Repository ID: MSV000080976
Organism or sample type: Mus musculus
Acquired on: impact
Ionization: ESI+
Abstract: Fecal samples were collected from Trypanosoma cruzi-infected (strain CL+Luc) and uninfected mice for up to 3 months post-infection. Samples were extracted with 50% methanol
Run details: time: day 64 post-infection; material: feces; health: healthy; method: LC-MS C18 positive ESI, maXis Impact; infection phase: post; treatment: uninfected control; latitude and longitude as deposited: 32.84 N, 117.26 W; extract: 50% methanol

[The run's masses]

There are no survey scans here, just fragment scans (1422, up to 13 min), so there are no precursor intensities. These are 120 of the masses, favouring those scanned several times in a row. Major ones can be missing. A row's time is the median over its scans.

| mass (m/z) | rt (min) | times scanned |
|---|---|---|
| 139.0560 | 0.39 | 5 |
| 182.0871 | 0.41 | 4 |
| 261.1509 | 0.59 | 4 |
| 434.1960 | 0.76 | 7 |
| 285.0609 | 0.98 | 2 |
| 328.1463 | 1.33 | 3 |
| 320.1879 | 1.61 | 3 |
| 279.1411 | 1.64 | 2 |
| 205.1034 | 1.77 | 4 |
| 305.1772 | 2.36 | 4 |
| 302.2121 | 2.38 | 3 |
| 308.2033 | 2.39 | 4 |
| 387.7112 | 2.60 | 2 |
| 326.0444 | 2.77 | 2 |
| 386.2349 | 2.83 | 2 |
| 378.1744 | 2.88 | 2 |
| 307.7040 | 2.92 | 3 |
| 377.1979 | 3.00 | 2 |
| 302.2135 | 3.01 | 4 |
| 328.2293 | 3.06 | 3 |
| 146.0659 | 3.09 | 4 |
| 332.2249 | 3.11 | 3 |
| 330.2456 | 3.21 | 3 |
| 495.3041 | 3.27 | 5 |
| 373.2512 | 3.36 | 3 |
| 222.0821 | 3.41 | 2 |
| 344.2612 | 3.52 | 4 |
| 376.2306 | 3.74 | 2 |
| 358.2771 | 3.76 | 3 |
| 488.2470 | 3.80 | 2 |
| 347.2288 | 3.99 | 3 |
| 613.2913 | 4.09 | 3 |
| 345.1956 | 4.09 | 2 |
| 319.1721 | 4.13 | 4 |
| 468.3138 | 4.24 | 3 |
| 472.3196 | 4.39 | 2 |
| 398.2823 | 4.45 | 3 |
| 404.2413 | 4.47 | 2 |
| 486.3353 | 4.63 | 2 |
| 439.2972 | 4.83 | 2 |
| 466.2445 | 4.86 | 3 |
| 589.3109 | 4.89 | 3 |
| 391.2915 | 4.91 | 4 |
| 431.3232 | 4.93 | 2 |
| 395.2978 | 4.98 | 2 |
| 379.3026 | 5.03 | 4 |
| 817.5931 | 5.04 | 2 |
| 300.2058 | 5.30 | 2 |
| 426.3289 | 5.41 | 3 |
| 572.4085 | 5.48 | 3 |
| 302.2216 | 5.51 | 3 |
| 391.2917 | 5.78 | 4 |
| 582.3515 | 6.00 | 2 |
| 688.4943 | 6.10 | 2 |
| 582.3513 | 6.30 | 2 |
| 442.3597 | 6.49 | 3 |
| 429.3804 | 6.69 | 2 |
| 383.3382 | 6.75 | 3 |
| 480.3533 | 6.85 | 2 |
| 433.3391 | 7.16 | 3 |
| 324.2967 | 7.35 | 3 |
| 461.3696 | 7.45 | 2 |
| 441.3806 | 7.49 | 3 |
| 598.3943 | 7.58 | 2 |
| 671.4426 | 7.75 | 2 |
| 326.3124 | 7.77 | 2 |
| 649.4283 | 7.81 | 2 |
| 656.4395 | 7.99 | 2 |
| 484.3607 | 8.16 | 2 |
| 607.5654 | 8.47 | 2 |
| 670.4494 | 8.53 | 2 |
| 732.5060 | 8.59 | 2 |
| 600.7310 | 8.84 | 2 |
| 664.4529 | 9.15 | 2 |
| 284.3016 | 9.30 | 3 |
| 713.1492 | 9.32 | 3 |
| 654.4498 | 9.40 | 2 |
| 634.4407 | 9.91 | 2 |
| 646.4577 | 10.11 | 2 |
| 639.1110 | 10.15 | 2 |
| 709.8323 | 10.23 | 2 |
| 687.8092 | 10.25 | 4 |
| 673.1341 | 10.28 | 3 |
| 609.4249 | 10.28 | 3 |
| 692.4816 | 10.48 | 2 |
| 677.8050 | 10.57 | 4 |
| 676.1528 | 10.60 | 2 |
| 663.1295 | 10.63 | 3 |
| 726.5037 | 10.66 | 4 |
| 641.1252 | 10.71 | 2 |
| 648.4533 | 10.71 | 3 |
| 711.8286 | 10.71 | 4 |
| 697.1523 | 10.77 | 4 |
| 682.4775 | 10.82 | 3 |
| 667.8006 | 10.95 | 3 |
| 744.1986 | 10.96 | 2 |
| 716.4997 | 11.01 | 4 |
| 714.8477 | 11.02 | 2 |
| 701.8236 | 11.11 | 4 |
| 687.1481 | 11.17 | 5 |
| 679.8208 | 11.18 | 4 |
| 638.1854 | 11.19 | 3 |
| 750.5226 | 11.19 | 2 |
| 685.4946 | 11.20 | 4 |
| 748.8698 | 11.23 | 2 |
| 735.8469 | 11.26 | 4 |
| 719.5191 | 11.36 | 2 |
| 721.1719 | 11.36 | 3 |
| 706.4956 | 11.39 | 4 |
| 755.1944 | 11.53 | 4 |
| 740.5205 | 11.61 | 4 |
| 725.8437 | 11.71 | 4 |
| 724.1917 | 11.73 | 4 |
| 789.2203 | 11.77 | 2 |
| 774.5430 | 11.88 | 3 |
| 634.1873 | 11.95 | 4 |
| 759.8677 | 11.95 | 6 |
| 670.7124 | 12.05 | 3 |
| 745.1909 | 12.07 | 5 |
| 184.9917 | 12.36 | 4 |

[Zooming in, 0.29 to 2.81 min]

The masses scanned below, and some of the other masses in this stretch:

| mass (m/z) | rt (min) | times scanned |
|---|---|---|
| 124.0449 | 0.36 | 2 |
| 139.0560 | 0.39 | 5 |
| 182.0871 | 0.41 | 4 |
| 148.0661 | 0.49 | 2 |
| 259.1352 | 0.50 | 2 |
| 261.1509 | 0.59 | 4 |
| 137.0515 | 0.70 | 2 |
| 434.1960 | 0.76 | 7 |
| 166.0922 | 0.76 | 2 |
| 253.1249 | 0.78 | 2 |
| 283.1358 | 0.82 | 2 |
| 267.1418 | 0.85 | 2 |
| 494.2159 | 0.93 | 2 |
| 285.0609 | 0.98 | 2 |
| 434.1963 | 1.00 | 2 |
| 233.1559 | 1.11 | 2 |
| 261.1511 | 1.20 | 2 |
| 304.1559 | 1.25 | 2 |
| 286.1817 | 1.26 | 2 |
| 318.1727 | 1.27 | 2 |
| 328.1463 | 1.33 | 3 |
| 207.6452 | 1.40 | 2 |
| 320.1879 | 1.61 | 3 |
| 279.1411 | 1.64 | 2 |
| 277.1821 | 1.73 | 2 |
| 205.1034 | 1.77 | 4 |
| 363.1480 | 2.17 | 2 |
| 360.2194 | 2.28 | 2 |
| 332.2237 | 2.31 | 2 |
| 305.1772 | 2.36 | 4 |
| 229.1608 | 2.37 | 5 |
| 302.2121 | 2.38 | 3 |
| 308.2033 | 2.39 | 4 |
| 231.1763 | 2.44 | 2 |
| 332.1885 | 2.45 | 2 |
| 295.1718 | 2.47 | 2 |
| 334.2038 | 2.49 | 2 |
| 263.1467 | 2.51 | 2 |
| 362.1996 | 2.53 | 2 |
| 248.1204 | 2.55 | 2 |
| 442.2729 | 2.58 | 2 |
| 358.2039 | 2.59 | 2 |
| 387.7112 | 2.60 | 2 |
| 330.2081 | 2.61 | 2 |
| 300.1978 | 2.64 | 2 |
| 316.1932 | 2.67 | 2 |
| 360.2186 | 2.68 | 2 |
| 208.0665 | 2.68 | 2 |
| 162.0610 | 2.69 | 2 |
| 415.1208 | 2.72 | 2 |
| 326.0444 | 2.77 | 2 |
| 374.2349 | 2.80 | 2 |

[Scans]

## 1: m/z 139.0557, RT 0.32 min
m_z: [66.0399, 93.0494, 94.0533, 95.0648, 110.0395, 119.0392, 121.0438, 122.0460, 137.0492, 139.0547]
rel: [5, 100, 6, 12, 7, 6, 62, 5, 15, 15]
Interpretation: Losses from the precursor: CO2 to 95.0648, CH2O2 to 93.0494. No formula scored well. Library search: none.

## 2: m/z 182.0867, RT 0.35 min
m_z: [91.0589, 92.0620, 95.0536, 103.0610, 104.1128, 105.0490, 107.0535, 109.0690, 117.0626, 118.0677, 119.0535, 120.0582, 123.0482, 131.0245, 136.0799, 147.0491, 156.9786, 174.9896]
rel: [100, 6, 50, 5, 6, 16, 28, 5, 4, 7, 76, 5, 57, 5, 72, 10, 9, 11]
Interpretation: Losses from the precursor: H2O + NH3 to 147.0491, C2H5NO2 to 107.0535. Ranked ion formulas (unconfirmed): C6H16NO3S+ 0.42. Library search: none.

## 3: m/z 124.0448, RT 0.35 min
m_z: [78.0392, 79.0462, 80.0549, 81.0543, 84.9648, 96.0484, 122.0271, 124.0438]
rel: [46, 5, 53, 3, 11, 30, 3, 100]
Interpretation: Losses from the precursor: CO2 to 80.0549, CH2O2 to 78.0392. No formula scored well. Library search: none.

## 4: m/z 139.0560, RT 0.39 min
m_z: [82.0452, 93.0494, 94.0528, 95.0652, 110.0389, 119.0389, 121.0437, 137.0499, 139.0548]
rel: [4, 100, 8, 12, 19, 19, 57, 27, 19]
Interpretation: Losses from the precursor: CO2 to 95.0652, CH2O2 to 93.0494. No formula scored well. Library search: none.

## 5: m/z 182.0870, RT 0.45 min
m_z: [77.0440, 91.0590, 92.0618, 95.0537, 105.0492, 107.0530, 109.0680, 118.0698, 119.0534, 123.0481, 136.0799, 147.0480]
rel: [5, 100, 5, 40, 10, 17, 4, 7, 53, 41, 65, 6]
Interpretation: Ranked ion formulas (unconfirmed): C6H16NO3S+ 0.49. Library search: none.

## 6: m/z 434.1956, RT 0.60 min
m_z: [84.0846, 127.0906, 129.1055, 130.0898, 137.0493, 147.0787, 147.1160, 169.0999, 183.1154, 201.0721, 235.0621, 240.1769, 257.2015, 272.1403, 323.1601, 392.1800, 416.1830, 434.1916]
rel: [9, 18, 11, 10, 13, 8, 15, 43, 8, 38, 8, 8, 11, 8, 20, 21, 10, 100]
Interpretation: Losses from the precursor: H2O to 416.1830, C6H10O5 to 272.1403. No formula scored well. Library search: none.

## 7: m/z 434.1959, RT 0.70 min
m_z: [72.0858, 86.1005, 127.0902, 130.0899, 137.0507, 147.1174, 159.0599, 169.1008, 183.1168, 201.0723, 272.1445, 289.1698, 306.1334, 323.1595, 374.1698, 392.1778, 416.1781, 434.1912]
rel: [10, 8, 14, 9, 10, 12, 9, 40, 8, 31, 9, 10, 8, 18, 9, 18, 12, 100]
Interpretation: Losses from the precursor: C6H10O5 to 272.1445. No formula scored well. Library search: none.

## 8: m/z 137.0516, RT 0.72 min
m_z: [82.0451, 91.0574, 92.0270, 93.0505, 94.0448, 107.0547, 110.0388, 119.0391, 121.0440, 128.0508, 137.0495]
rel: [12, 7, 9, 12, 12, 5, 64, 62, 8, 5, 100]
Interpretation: Losses from the precursor: HNCO to 94.0448. No formula scored well. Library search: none.

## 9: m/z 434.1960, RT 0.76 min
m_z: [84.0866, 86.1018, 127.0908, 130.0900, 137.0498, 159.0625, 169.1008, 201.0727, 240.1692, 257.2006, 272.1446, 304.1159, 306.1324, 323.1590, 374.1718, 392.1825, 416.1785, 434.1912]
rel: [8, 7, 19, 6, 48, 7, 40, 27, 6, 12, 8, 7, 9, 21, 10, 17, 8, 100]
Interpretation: Losses from the precursor: C6H10O5 to 272.1446. No formula scored well. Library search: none.

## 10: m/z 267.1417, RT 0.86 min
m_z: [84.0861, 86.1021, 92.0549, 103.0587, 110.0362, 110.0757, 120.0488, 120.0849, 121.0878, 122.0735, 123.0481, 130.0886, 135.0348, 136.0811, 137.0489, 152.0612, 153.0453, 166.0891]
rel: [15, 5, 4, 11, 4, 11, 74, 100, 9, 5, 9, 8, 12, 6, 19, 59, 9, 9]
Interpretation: Tentative composition C18H19O2+. This spectrum alone may not be enough to confirm it. Much of the strong signal is not assigned to this ion.

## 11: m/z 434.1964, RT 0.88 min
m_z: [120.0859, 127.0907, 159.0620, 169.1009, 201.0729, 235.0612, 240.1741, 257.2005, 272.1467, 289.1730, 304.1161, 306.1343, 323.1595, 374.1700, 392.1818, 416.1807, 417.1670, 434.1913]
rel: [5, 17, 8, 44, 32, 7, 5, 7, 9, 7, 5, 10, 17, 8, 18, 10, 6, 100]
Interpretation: C17H32N5O4S2+; most likely C17H31N5O4S2 as [M+H]+. No structure assigned. Confidence 0.84.
Assigned peaks: 120.0859 = C5H14NS+ | 169.1009 = C13H13+ | 289.1730 = C12H25N4O2S+ | 306.1343 = C12H24N3O2S2+ | 323.1595 = C12H27N4O2S2+ | 374.1700 = C15H28N5O2S2+ (loss of C2H4O2) | 392.1818 = C15H30N5O3S2+ (loss of C2H2O) | 416.1807 = C17H30N5O3S2+ (loss of H2O) | 417.1670 = C17H29N4O4S2+ (loss of NH3) | 434.1913 = precursor

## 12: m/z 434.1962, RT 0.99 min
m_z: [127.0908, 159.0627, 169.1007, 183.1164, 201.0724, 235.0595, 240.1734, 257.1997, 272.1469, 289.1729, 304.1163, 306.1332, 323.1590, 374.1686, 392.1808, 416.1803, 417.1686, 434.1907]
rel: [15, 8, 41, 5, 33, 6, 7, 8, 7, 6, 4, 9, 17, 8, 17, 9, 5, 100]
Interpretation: C17H32N5O4S2+; most likely C17H31N5O4S2 as [M+H]+. No structure assigned. Confidence 0.85.
Assigned peaks: 169.1007 = C13H13+ | 183.1164 = C14H15+ | 240.1734 = C12H22N3O2+ | 257.1997 = C12H25N4O2+ | 289.1729 = C12H25N4O2S+ | 304.1163 = C12H22N3O2S2+ | 306.1332 = C12H24N3O2S2+ | 323.1590 = C12H27N4O2S2+ | 374.1686 = C15H28N5O2S2+ (loss of C2H4O2) | 392.1808 = C15H30N5O3S2+ (loss of C2H2O) | 416.1803 = C17H30N5O3S2+ (loss of H2O) | 417.1686 = C17H29N4O4S2+ (loss of NH3) | 434.1907 = precursor

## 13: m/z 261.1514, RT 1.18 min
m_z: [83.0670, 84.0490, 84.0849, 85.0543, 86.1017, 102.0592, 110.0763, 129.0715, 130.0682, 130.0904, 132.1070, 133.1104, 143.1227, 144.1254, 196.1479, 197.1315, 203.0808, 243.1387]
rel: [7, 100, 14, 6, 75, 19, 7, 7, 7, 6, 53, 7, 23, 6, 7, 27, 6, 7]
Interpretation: Losses from the precursor: C5H7NO3 to 132.1070. No formula scored well. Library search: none.

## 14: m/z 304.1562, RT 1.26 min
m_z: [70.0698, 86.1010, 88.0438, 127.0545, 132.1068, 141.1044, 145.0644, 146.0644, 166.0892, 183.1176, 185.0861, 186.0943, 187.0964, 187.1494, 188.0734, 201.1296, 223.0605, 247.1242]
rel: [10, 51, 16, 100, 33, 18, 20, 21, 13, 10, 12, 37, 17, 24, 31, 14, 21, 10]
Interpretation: No formula scored well. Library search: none.

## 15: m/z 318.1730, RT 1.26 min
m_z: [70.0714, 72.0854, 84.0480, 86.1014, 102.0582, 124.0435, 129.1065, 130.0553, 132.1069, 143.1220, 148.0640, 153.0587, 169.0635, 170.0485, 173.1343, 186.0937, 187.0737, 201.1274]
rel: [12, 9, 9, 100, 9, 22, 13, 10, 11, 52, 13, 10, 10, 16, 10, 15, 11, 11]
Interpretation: No formula scored well. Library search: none.

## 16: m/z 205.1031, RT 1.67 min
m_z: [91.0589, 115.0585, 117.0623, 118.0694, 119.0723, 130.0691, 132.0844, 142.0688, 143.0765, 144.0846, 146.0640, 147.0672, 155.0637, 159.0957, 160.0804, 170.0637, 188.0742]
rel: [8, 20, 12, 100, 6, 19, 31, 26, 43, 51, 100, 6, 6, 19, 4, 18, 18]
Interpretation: Ranked ion formulas (unconfirmed): C8H17N2O2S+ 0.57. If right, neutral C8H16N2O2S, [M+H]+. Under C8H17N2O2S+: peaks explained: 188.0742 C8H14NO2S+, 170.0637 C8H12NOS+, 160.0804 C7H14NOS+, 159.0957 C7H15N2S+, 155.0637 C7H11N2S+, 146.0640 C6H12NOS+, 144.0846 C7H14NS+, 142.0688 C7H12NS+, 132.0844 C6H14NS+, 130.0691 C6H12NS+, 118.0694 C5H12NS+, 115.0585 C6H11S+, 91.0589 C4H11S+. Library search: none.

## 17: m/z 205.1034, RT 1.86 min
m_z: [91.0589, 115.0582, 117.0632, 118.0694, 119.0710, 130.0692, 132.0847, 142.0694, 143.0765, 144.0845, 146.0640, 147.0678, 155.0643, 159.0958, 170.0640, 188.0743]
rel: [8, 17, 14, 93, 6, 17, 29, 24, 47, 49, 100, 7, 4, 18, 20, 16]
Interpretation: Ranked ion formulas (unconfirmed): C8H17N2O2S+ 0.53. If right, neutral C8H16N2O2S, [M+H]+. Under C8H17N2O2S+: peaks explained: 188.0743 C8H14NO2S+, 170.0640 C8H12NOS+, 159.0958 C7H15N2S+, 155.0643 C7H11N2S+, 146.0640 C6H12NOS+, 144.0845 C7H14NS+, 142.0694 C7H12NS+, 132.0847 C6H14NS+, 130.0692 C6H12NS+, 118.0694 C5H12NS+, 115.0582 C6H11S+, 91.0589 C4H11S+. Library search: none.

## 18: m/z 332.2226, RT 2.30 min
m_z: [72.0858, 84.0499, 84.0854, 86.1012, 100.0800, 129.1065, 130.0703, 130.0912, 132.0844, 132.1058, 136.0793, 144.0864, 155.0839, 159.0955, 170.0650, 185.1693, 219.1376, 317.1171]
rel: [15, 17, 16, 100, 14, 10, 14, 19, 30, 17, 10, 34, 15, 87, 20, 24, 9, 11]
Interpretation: Tentative composition C15H30N3O5+. This scan alone may not settle the call. Much of the strong signal is not assigned to this ion.

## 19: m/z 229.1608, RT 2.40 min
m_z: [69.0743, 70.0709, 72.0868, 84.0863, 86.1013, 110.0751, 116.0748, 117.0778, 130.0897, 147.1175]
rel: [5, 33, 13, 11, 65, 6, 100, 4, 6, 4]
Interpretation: Tentative composition C16H21O+. May be an in-source fragment. Much of the strong signal is not assigned to this ion.

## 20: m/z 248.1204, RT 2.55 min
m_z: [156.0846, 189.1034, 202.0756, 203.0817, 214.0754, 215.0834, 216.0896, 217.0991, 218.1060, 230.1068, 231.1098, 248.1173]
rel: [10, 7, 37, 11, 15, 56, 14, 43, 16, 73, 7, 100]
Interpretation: Likely metal adduct ion. Confidence 0.51.

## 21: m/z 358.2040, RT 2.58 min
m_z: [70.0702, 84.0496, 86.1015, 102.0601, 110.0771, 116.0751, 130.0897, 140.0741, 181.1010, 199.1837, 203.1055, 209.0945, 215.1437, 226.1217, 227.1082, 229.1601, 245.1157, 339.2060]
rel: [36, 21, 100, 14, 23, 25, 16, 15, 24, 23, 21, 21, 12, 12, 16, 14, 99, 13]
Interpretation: Losses from the precursor: C5H7NO3 to 229.1601. No formula scored well. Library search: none.

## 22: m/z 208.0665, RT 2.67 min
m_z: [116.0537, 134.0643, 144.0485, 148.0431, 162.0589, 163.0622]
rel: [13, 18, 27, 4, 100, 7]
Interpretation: C7H14NO4S+; most likely C7H13NO4S as [M+H]+. No structure assigned. Confidence 0.83.
Assigned peaks: 116.0537 = C5H10NS+ (loss of C2H4O4) | 134.0643 = C5H12NOS+ (loss of C2H2O3) | 144.0485 = C6H10NOS+ (loss of CH2O2 + H2O) | 148.0431 = C5H10NO2S+ (loss of C2H4O2) | 162.0589 = C6H12NO2S+ (loss of CH2O2)

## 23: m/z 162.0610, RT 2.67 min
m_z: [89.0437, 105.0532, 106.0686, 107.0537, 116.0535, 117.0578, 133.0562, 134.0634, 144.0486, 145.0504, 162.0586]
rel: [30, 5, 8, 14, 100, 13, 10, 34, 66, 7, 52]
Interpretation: C6H12NO2S+; most likely C6H11NO2S as [M+H]+. No structure assigned. Confidence 0.83.
Assigned peaks: 89.0437 = C4H9S+ (loss of C2H3NO2) | 106.0686 = C4H12NS+ (loss of C2O2) | 107.0537 = C4H11OS+ (loss of C2HNO) | 116.0535 = C5H10NS+ (loss of CH2O2) | 134.0634 = C5H12NOS+ (loss of CO) | 144.0486 = C6H10NOS+ (loss of H2O) | 162.0586 = precursor

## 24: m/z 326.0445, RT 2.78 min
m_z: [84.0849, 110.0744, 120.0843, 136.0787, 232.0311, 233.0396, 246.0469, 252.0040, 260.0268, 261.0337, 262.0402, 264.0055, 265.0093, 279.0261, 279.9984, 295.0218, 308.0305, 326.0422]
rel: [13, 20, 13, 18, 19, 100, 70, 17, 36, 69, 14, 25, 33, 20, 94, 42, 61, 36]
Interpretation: Likely metal adduct ion. Confidence 0.56.

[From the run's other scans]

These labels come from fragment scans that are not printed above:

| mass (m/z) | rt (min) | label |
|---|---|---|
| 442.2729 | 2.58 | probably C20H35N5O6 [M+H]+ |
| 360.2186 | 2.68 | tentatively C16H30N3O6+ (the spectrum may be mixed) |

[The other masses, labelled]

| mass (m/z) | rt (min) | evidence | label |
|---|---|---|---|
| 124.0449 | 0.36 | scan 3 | unknown |
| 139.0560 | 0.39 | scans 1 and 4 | unknown |
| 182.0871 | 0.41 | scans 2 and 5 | unknown |
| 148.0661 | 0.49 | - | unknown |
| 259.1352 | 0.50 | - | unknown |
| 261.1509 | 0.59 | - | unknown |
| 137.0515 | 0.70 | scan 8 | unknown |
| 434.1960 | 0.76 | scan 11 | probably C17H31N5O4S2 [M+H]+ |
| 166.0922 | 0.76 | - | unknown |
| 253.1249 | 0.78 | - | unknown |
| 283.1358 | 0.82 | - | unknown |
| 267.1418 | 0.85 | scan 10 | tentatively C18H19O2+ (the spectrum may be mixed) |
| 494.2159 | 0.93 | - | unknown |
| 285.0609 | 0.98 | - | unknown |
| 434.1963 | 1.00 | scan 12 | probably C17H31N5O4S2 [M+H]+ |
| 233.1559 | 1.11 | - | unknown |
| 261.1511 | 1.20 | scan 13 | unknown |
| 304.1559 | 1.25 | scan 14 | unknown |
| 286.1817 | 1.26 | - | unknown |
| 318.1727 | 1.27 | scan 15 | unknown |
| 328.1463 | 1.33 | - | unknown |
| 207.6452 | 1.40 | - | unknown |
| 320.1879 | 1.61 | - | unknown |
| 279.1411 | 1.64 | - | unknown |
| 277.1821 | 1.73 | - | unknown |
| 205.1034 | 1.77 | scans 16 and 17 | unknown |
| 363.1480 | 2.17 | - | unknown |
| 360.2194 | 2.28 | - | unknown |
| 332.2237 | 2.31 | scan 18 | tentatively C15H30N3O5+ (the spectrum may be mixed) |
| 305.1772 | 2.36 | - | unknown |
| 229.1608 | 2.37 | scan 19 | tentatively C16H21O+ (the spectrum may be mixed) |
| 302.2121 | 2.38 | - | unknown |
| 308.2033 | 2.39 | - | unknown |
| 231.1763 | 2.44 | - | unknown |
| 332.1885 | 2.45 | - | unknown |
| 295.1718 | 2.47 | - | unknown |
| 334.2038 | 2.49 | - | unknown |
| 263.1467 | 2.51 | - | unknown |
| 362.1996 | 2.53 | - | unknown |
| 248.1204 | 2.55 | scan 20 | probably a metal adduct ion |
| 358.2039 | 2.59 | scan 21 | unknown |
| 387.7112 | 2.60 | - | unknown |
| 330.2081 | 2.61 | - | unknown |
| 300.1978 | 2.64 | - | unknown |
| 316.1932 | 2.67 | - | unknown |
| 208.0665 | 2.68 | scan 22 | probably C7H13NO4S [M+H]+ |
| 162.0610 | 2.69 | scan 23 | probably C6H11NO2S [M+H]+ |
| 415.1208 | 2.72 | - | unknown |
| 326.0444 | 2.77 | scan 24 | probably a metal adduct ion |
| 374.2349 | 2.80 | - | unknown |